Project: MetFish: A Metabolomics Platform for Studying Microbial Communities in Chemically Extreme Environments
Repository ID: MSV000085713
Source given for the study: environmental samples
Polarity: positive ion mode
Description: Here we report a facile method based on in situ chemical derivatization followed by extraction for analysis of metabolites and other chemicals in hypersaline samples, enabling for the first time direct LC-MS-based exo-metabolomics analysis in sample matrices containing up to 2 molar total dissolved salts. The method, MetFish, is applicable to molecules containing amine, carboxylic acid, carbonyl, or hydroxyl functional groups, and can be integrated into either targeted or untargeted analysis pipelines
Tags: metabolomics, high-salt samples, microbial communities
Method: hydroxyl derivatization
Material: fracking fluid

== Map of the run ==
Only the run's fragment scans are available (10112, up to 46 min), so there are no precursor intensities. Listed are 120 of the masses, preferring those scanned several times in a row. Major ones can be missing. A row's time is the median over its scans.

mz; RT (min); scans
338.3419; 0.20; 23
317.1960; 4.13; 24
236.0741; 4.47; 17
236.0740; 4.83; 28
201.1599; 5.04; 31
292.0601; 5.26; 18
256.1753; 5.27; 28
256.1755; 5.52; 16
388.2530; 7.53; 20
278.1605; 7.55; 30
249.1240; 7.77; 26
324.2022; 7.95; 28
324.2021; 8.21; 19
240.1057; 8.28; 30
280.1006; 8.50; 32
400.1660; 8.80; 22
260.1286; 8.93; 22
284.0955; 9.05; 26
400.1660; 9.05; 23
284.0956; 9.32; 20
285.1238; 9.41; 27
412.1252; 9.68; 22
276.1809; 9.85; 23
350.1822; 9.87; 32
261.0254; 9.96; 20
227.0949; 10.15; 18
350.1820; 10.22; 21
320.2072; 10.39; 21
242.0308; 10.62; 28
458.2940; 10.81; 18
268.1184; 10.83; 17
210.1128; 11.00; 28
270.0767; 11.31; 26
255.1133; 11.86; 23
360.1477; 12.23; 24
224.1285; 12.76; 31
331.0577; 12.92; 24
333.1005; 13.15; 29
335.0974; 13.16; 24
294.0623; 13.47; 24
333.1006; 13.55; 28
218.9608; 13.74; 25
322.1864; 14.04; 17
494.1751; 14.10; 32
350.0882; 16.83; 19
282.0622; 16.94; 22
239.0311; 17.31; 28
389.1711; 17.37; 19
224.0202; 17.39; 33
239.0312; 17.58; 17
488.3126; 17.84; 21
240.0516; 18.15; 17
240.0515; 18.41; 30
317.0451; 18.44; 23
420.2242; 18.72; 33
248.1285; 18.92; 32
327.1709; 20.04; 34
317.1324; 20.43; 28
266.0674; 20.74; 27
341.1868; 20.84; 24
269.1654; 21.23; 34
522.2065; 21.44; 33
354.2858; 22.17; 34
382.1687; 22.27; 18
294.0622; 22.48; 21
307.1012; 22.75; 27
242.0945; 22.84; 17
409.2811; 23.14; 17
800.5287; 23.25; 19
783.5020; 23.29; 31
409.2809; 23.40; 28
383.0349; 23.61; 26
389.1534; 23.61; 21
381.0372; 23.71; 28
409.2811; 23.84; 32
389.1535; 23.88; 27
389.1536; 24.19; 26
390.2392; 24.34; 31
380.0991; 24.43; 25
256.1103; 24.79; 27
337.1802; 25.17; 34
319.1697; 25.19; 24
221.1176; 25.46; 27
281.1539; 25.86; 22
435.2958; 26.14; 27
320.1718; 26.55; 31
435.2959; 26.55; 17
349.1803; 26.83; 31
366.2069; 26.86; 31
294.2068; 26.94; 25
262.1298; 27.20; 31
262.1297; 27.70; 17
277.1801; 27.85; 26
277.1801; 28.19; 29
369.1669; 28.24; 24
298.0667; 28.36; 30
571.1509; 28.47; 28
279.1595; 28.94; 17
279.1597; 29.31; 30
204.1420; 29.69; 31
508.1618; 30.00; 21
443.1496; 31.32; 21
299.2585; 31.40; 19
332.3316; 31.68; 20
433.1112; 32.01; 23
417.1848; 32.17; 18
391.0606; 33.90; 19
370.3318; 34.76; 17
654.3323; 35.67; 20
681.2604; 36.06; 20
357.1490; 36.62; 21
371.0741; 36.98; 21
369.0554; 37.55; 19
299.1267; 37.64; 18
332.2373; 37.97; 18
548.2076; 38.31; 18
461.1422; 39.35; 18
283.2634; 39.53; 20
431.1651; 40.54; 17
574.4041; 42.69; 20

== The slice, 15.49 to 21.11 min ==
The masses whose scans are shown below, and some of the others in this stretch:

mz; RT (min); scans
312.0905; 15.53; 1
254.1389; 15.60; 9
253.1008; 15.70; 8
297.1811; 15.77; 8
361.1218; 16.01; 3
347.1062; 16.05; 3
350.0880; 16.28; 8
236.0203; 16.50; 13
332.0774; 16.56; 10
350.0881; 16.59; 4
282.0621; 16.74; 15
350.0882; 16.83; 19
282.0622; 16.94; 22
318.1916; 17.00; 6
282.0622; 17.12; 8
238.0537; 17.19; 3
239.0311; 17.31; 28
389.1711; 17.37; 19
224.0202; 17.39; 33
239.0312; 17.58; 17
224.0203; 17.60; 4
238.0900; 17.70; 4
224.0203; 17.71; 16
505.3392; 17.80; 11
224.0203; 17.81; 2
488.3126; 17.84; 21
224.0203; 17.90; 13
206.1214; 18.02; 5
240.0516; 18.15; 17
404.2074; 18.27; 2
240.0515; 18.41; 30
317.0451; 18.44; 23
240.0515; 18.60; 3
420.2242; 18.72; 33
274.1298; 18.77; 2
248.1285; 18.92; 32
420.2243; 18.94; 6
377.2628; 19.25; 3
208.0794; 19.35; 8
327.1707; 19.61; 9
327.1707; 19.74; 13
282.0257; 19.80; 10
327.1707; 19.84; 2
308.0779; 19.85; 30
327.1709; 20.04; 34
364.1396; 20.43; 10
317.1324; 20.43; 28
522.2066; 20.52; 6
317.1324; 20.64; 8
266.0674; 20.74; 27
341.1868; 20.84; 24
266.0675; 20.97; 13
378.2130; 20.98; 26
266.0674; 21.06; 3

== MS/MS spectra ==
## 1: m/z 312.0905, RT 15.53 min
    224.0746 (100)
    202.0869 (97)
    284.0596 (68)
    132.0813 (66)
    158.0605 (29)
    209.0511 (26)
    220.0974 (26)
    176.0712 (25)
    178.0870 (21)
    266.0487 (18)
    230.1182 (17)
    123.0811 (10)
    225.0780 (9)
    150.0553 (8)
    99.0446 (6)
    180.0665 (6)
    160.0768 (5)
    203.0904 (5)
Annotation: C14H18NO5S+; most likely C14H17NO5S as [M+H]+. No structure assigned. Confidence 0.93.
Peak assignments:
- 99.0446 C5H7O2+
- 123.0811 C8H11O+
- 132.0813 C9H10N+
- 150.0553 C8H8NO2+
- 158.0605 C10H8NO+
- 160.0768 C10H10NO+
- 176.0712 C10H10NO2+
- 178.0870 C10H12NO2+
- 180.0665 C9H10NO3+
- 202.0869 C12H12NO2+
- 209.0511 C10H11NO2S+•
- 220.0974 C12H14NO3+
- 224.0746 C11H14NO2S+
- 230.1182 C14H16NO2+
- 266.0487 C12H12NO4S+
- 284.0596 C12H14NO5S+

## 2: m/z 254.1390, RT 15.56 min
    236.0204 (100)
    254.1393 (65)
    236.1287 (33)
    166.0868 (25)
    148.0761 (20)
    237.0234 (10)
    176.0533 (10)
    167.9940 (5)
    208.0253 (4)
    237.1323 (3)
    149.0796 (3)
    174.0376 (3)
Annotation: C13H20NO4+; most likely C13H19NO4 as [M+H]+. No structure assigned.

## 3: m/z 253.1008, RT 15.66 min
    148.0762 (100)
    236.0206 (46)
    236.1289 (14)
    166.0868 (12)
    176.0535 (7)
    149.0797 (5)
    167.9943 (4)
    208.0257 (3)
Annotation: Best ion formula, uncertain: C12H17N2O2S+. This ion alone may not settle the call. Confidence 0.81.
Peak assignments:
- 148.0762 C9H10NO+
- 166.0868 C9H12NO2+
- 176.0535 C10H10NS+

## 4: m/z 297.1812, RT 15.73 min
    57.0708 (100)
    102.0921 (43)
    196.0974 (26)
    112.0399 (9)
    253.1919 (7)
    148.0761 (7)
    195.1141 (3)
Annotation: Ion formula C15H25N2O4+; adduct and structure open. Confidence 0.90.
Peak assignments:
- 57.0708 C4H9+
- 102.0921 C5H12NO+
- 112.0399 C5H6NO2+
- 148.0761 C9H10NO+
- 196.0974 C10H14NO3+
- 253.1919 C14H25N2O2+

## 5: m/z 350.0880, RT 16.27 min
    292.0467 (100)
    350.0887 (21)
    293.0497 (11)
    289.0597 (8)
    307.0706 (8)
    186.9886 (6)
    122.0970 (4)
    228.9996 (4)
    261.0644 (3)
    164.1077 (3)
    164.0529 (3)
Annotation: Best ion formula, uncertain: C17H20NO3S2+. Confidence 0.53.
Peak assignments:
- 122.0970 C8H12N+
- 186.9886 C7H7O2S2+
- 292.0467 C14H14NO2S2+
- 350.0887 C17H20NO3S2+ precursor

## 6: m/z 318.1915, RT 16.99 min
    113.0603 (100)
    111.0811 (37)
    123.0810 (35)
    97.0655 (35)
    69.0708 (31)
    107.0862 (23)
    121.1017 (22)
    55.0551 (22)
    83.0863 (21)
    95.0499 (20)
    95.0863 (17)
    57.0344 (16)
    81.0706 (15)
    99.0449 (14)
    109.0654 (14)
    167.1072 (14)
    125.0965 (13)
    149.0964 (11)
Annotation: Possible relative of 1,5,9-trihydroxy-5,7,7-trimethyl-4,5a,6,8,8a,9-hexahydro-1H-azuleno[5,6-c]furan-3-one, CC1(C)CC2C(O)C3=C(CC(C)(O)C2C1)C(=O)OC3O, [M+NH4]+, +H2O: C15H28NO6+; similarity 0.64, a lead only. Candidate ion formulas, none certain: C15H28NO6+, score 0.84. Assuming C15H28NO6+: assigned product ions: 167.1072 C10H15O2+, 149.0964 C10H13O+, 125.0965 C8H13O+, 123.0810 C8H11O+, 121.1017 C9H13+, 113.0603 C6H9O2+, 111.0811 C7H11O+, 109.0654 C7H9O+, 107.0862 C8H11+, 99.0449 C5H7O2+, 97.0655 C6H9O+, 95.0863 C7H11+, 95.0499 C6H7O+, 83.0863 C6H11+, 81.0706 C6H9+, 69.0708 C5H9+, 57.0344 C3H5O+, 55.0551 C4H7+.

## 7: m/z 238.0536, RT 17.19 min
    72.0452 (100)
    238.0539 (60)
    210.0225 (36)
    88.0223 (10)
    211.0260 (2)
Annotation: Formula C11H11NO3S ([M+H]+), rings plus double bonds: 7. No structure assigned.
Peak assignments:
- 72.0452 C3H6NO+
- 88.0223 C3H6NS+
- 210.0225 C9H8NO3S+
- 238.0539 C11H12NO3S+ precursor

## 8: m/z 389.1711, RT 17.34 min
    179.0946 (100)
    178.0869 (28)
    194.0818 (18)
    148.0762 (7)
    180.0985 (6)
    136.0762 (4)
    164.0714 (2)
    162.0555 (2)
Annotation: C20H25N2O6+ fits the precursor's mass; [M+H]+ of C20H24N2O6. Structure not assigned.
Peak assignments:
- 136.0762 C8H10NO+
- 148.0762 C9H10NO+
- 178.0869 C10H12NO2+
- 179.0946 C10H13NO2+•
- 194.0818 C10H12NO3+

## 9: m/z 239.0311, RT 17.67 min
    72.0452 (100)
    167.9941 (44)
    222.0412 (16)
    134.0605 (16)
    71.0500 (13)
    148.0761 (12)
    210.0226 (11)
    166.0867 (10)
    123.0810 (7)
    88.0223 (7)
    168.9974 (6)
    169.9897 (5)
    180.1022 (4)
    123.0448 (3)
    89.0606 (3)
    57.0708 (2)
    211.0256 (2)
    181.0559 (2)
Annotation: C10H11N2OS2+; most likely C10H10N2OS2 as [M+H]+. No structure assigned. Confidence 0.96.
Ranked candidates for C10H10N2OS2 [M+H]+:
- S-(1,3-benzothiazol-2-yl) N,N-dimethylcarbamothioate, CN(C)C(=O)Sc1nc2ccccc2s1: 11%
- none of these: 89%
Peak assignments:
- 71.0500 C4H7O+
- 72.0452 C3H6NO+
- 88.0223 C3H6NS+
- 134.0605 C8H8NO+
- 148.0761 C9H10NO+
- 167.9941 C7H6NS2+

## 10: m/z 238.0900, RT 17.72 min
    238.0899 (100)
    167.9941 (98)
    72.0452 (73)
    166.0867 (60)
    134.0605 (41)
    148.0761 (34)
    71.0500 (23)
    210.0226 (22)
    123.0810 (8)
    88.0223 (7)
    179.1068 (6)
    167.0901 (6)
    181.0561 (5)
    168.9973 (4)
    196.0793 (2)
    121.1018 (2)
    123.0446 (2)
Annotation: By mass alone: 123.0810 C8H11O+, 72.0452 C3H6NO+, 71.0500 C4H7O+.

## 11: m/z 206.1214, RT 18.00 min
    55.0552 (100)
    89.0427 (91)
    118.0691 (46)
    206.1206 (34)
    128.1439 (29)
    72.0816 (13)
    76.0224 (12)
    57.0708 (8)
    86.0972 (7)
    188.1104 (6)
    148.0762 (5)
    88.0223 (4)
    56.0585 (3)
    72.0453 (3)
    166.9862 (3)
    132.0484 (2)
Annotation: Best ion formula, uncertain: C9H20NO2S+. Confidence 0.89.
Peak assignments:
- 55.0552 C4H7+
- 57.0708 C4H9+
- 72.0816 C4H10N+
- 76.0224 C2H6NS+
- 86.0972 C5H12N+
- 89.0427 C4H9S+
- 118.0691 C5H12NS+
- 128.1439 C8H18N+
- 206.1206 C9H20NO2S+ precursor

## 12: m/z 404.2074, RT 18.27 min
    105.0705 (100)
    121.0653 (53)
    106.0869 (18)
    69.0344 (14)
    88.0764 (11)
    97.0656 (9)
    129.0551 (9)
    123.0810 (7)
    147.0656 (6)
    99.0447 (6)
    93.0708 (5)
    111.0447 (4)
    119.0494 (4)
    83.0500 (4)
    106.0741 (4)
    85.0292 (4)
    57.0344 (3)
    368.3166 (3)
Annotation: C22H30NO6+; most likely C22H26O6 as [M+NH4]+. No structure assigned. Confidence 0.95.
Ranked candidates for C22H26O6 [M+NH4]+:
- Cc1ccc(C2OC3COC(c4ccc(C)cc4)OC3C(C(O)CO)O2)cc1: 47%
- Cc1ccc(C2OCC(C(O)C(O)C3COC(c4ccc(C)cc4)O3)O2)cc1: 9%
- Cc1ccccc1C1OC2COC(c3ccccc3C)OC2C(C(O)CO)O1: 4%
- Cc1ccc(C2OCC(C3OC(c4ccc(C)cc4)OC3C(O)CO)O2)cc1: 3%
- none of these: 37%
Peak assignments:
- 69.0344 C4H5O+
- 83.0500 C5H7O+
- 93.0708 C7H9+
- 97.0656 C6H9O+
- 99.0447 C5H7O2+
- 105.0705 C8H9+
- 111.0447 C6H7O2+
- 119.0494 C8H7O+
- 121.0653 C8H9O+
- 123.0810 C8H11O+
- 129.0551 C6H9O3+
- 147.0656 C6H11O4+

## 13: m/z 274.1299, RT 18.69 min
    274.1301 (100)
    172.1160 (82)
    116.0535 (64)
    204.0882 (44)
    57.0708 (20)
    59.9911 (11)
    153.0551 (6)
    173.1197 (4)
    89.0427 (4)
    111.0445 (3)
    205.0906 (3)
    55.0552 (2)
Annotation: Ion formula C13H24NOS2+; adduct and structure open. This ion alone may not settle the call. Confidence 0.96.
Peak assignments:
- 57.0708 C4H9+
- 59.9911 CH2NS+
- 89.0427 C4H9S+
- 116.0535 C5H10NS+
- 172.1160 C9H18NS+
- 204.0882 C9H18NS2+
- 274.1301 C13H24NOS2+ precursor

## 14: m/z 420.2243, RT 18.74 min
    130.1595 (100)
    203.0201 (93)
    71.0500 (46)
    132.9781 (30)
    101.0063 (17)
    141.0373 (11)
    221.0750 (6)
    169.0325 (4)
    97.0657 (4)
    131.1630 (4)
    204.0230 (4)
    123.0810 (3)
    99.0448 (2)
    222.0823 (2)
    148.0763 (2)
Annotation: Candidate ion formulas, none certain: C20H38NO4S2+, score 0.15. By mass alone: 130.1595 C8H20N+, 71.0500 C4H7O+.

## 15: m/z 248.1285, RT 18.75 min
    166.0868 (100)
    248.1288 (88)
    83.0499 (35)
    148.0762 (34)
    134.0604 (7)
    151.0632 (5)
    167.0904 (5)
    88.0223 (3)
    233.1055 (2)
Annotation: C14H18NO3+; most likely C14H17NO3 as [M+H]+. No structure assigned. Confidence 0.70. Class: Benzene and substituted derivatives.
Peak assignments:
- 83.0499 C5H7O+
- 134.0604 C8H8NO+
- 148.0762 C9H10NO+
- 166.0868 C9H12NO2+
- 248.1288 C14H18NO3+ precursor

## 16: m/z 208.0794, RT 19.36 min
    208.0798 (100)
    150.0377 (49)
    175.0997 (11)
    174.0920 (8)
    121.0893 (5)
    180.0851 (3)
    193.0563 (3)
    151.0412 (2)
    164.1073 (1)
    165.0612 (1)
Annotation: C11H14NOS+; most likely C11H13NOS as [M+H]+. No structure assigned. Confidence 0.98.
Ranked candidates for C11H13NOS [M+H]+:
- CC(=O)C(=S)c1ccc(N(C)C)cc1 (in silico): 18%
- none of these: 82%
Peak assignments:
- 150.0377 C8H8NS+
- 174.0920 C11H12NO+
- 175.0997 C11H13NO+•
- 180.0851 C10H14NS+
- 208.0798 C11H14NOS+ precursor

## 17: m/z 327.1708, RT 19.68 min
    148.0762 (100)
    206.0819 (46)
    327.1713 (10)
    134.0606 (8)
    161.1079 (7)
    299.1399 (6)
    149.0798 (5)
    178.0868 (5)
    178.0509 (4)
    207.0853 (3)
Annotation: C19H23N2O3+; most likely C19H22N2O3 as [M+H]+. No structure assigned. Confidence 0.99.
Peak assignments:
- 134.0606 C8H8NO+
- 148.0762 C9H10NO+
- 161.1079 C10H13N2+
- 178.0509 C9H8NO3+
- 178.0868 C10H12NO2+
- 206.0819 C11H12NO3+
- 299.1399 C17H19N2O3+
- 327.1713 C19H23N2O3+ precursor

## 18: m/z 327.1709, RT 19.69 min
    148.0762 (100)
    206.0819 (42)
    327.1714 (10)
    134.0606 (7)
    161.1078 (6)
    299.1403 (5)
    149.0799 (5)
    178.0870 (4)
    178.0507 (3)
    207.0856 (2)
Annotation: C19H23N2O3+; most likely C19H22N2O3 as [M+H]+. No structure assigned. Confidence 0.99.
Peak assignments:
- 134.0606 C8H8NO+
- 148.0762 C9H10NO+
- 161.1078 C10H13N2+
- 206.0819 C11H12NO3+
- 299.1403 C17H19N2O3+
- 327.1714 C19H23N2O3+ precursor

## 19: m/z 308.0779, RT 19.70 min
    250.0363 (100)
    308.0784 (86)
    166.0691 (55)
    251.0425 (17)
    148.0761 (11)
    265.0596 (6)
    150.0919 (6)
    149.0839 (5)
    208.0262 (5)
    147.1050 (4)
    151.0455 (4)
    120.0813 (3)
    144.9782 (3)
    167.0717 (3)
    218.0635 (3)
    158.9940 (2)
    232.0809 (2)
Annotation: Best ion formula, uncertain: C15H18NO2S2+. Confidence 0.66.
Peak assignments:
- 148.0761 C9H10NO+
- 150.0919 C9H12NO+
- 166.0691 C9H12NS+
- 208.0262 C10H10NS2+
- 250.0363 C12H12NOS2+
- 308.0784 C15H18NO2S2+ precursor

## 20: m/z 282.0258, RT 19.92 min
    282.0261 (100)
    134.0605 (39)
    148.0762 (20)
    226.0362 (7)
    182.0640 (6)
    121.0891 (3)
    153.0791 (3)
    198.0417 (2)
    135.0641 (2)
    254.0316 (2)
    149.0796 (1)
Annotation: Best formula C12H11NO3S2 as [M+H]+; not identified further.
Peak assignments:
- 134.0605 C8H8NO+
- 148.0762 C9H10NO+
- 182.0640 C9H12NOS+
- 198.0417 C9H12NS2+
- 226.0362 C10H12NOS2+
- 254.0316 C11H12NO2S2+
- 282.0261 C12H12NO3S2+ precursor

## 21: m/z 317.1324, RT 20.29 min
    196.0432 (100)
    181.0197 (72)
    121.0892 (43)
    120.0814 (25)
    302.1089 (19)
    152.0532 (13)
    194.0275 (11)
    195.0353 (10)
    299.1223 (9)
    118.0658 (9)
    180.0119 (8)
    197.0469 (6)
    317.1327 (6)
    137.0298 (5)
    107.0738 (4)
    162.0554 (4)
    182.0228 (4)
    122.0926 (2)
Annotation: C17H21N2O2S+; most likely C17H20N2O2S as [M+H]+. No structure assigned. Confidence 0.85.
Peak assignments:
- 118.0658 C8H8N+
- 120.0814 C8H10N+
- 121.0892 C8H11N+•
- 152.0532 C8H10NS+
- 180.0119 C8H6NO2S+
- 181.0197 C8H7NO2S+•
- 194.0275 C9H8NO2S+
- 195.0353 C9H9NO2S+•
- 196.0432 C9H10NO2S+
- 299.1223 C17H19N2OS+
- 317.1327 C17H21N2O2S+ precursor

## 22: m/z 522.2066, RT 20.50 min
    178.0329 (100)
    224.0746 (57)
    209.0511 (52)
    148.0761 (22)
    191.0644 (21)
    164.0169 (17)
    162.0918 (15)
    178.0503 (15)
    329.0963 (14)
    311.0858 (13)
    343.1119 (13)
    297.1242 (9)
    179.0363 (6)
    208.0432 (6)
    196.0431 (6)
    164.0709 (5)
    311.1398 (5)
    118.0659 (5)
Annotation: Best ion formula, uncertain: C28H32N3O5S+. Confidence 0.75.
Peak assignments:
- 118.0659 C8H8N+
- 148.0761 C9H10NO+
- 162.0918 C10H12NO+
- 164.0169 C8H6NOS+
- 164.0709 C9H10NO2+
- 178.0329 C9H8NOS+
- 178.0503 C9H8NO3+
- 191.0644 C10H11N2S+
- 196.0431 C9H10NO2S+
- 208.0432 C10H10NO2S+
- 209.0511 C10H11NO2S+•
- 224.0746 C11H14NO2S+
- 297.1242 C17H17N2O3+
- 311.0858 C17H15N2O2S+
- 311.1398 C18H19N2O3+
- 329.0963 C17H17N2O3S+
- 343.1119 C18H19N2O3S+

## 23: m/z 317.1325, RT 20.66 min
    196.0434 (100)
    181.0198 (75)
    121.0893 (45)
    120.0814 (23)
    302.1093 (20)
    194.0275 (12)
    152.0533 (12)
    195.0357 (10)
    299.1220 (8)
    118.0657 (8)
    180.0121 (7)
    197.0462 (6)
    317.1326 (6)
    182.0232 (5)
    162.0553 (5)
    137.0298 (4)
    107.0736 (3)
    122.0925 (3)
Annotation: C17H21N2O2S+; most likely C17H20N2O2S as [M+H]+. No structure assigned. Confidence 0.85.
Peak assignments:
- 118.0657 C8H8N+
- 120.0814 C8H10N+
- 121.0893 C8H11N+•
- 152.0533 C8H10NS+
- 162.0553 C9H8NO2+
- 180.0121 C8H6NO2S+
- 181.0198 C8H7NO2S+•
- 194.0275 C9H8NO2S+
- 196.0434 C9H10NO2S+
- 299.1220 C17H19N2OS+
- 302.1093 C16H18N2O2S+•
- 317.1326 C17H21N2O2S+ precursor

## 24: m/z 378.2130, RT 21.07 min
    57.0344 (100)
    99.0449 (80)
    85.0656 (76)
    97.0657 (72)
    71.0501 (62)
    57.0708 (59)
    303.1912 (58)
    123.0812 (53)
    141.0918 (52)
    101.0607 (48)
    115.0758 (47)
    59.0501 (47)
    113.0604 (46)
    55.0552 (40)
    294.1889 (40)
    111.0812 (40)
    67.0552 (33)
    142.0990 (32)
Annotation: Ion formula C17H32NO8+; adduct and structure open. Confidence 0.91.
Peak assignments:
- 55.0552 C4H7+
- 57.0344 C3H5O+
- 57.0708 C4H9+
- 59.0501 C3H7O+
- 67.0552 C5H7+
- 71.0501 C4H7O+
- 85.0656 C5H9O+
- 97.0657 C6H9O+
- 99.0449 C5H7O2+
- 101.0607 C5H9O2+
- 111.0812 C7H11O+
- 113.0604 C6H9O2+
- 115.0758 C6H11O2+
- 123.0812 C8H11O+
- 141.0918 C8H13O2+

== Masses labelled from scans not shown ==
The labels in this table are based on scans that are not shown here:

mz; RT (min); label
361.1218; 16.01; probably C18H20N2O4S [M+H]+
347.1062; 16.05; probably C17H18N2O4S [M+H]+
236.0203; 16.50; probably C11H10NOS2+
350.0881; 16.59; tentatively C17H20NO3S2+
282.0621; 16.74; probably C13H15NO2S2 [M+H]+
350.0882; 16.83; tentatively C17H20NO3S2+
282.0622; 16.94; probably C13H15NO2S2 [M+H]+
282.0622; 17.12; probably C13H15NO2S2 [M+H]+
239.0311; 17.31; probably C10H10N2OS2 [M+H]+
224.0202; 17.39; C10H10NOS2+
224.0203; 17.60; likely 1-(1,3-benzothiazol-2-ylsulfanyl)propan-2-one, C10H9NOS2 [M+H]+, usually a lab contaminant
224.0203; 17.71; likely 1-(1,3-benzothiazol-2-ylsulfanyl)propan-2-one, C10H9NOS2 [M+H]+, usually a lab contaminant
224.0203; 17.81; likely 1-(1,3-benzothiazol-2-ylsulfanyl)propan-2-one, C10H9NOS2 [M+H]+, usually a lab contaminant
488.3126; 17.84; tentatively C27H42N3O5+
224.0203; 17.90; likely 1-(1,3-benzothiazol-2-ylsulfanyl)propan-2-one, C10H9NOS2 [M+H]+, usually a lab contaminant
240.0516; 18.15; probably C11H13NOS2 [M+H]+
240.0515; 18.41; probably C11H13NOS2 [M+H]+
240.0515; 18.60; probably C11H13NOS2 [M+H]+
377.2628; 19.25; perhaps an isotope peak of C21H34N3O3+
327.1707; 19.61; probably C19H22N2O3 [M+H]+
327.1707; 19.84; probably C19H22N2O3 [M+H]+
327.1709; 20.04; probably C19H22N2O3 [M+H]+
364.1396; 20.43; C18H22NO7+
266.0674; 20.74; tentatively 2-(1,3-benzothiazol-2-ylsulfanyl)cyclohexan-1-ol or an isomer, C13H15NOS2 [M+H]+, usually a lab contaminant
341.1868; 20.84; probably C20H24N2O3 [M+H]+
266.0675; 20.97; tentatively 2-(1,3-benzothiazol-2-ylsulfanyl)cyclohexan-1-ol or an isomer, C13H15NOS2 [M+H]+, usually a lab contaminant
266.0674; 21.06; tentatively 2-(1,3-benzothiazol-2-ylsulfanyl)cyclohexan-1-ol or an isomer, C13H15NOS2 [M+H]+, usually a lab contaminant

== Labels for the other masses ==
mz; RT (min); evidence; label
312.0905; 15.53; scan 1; probably C14H17NO5S [M+H]+
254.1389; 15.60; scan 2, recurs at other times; probably C13H19NO4 [M+H]+ (perhaps background, or a peak's tail)
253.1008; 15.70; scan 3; tentatively C12H17N2O2S+
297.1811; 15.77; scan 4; C15H25N2O4+
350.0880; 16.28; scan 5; tentatively C17H20NO3S2+
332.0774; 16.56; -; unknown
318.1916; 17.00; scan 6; unknown
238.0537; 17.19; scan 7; probably C11H11NO3S [M+H]+
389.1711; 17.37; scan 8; probably C20H24N2O6 [M+H]+
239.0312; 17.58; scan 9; probably C10H10N2OS2 [M+H]+
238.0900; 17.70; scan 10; unknown
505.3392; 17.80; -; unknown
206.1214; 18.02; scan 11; tentatively C9H20NO2S+
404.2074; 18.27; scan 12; probably C22H26O6 [M+NH4]+
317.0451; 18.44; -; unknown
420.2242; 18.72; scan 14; unknown
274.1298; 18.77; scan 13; probably C13H24NOS2+
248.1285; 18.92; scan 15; probably C14H17NO3 [M+H]+
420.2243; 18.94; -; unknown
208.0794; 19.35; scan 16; probably C11H13NOS [M+H]+
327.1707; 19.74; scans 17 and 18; probably C19H22N2O3 [M+H]+
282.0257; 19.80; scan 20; probably C12H11NO3S2 [M+H]+
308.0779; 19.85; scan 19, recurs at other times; tentatively C15H18NO2S2+ (perhaps background, or a peak's tail)
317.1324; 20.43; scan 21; probably C17H20N2O2S [M+H]+
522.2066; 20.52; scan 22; tentatively C28H32N3O5S+
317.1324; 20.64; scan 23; probably C17H20N2O2S [M+H]+
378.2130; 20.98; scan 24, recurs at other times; C17H32NO8+ (perhaps background, or a peak's tail)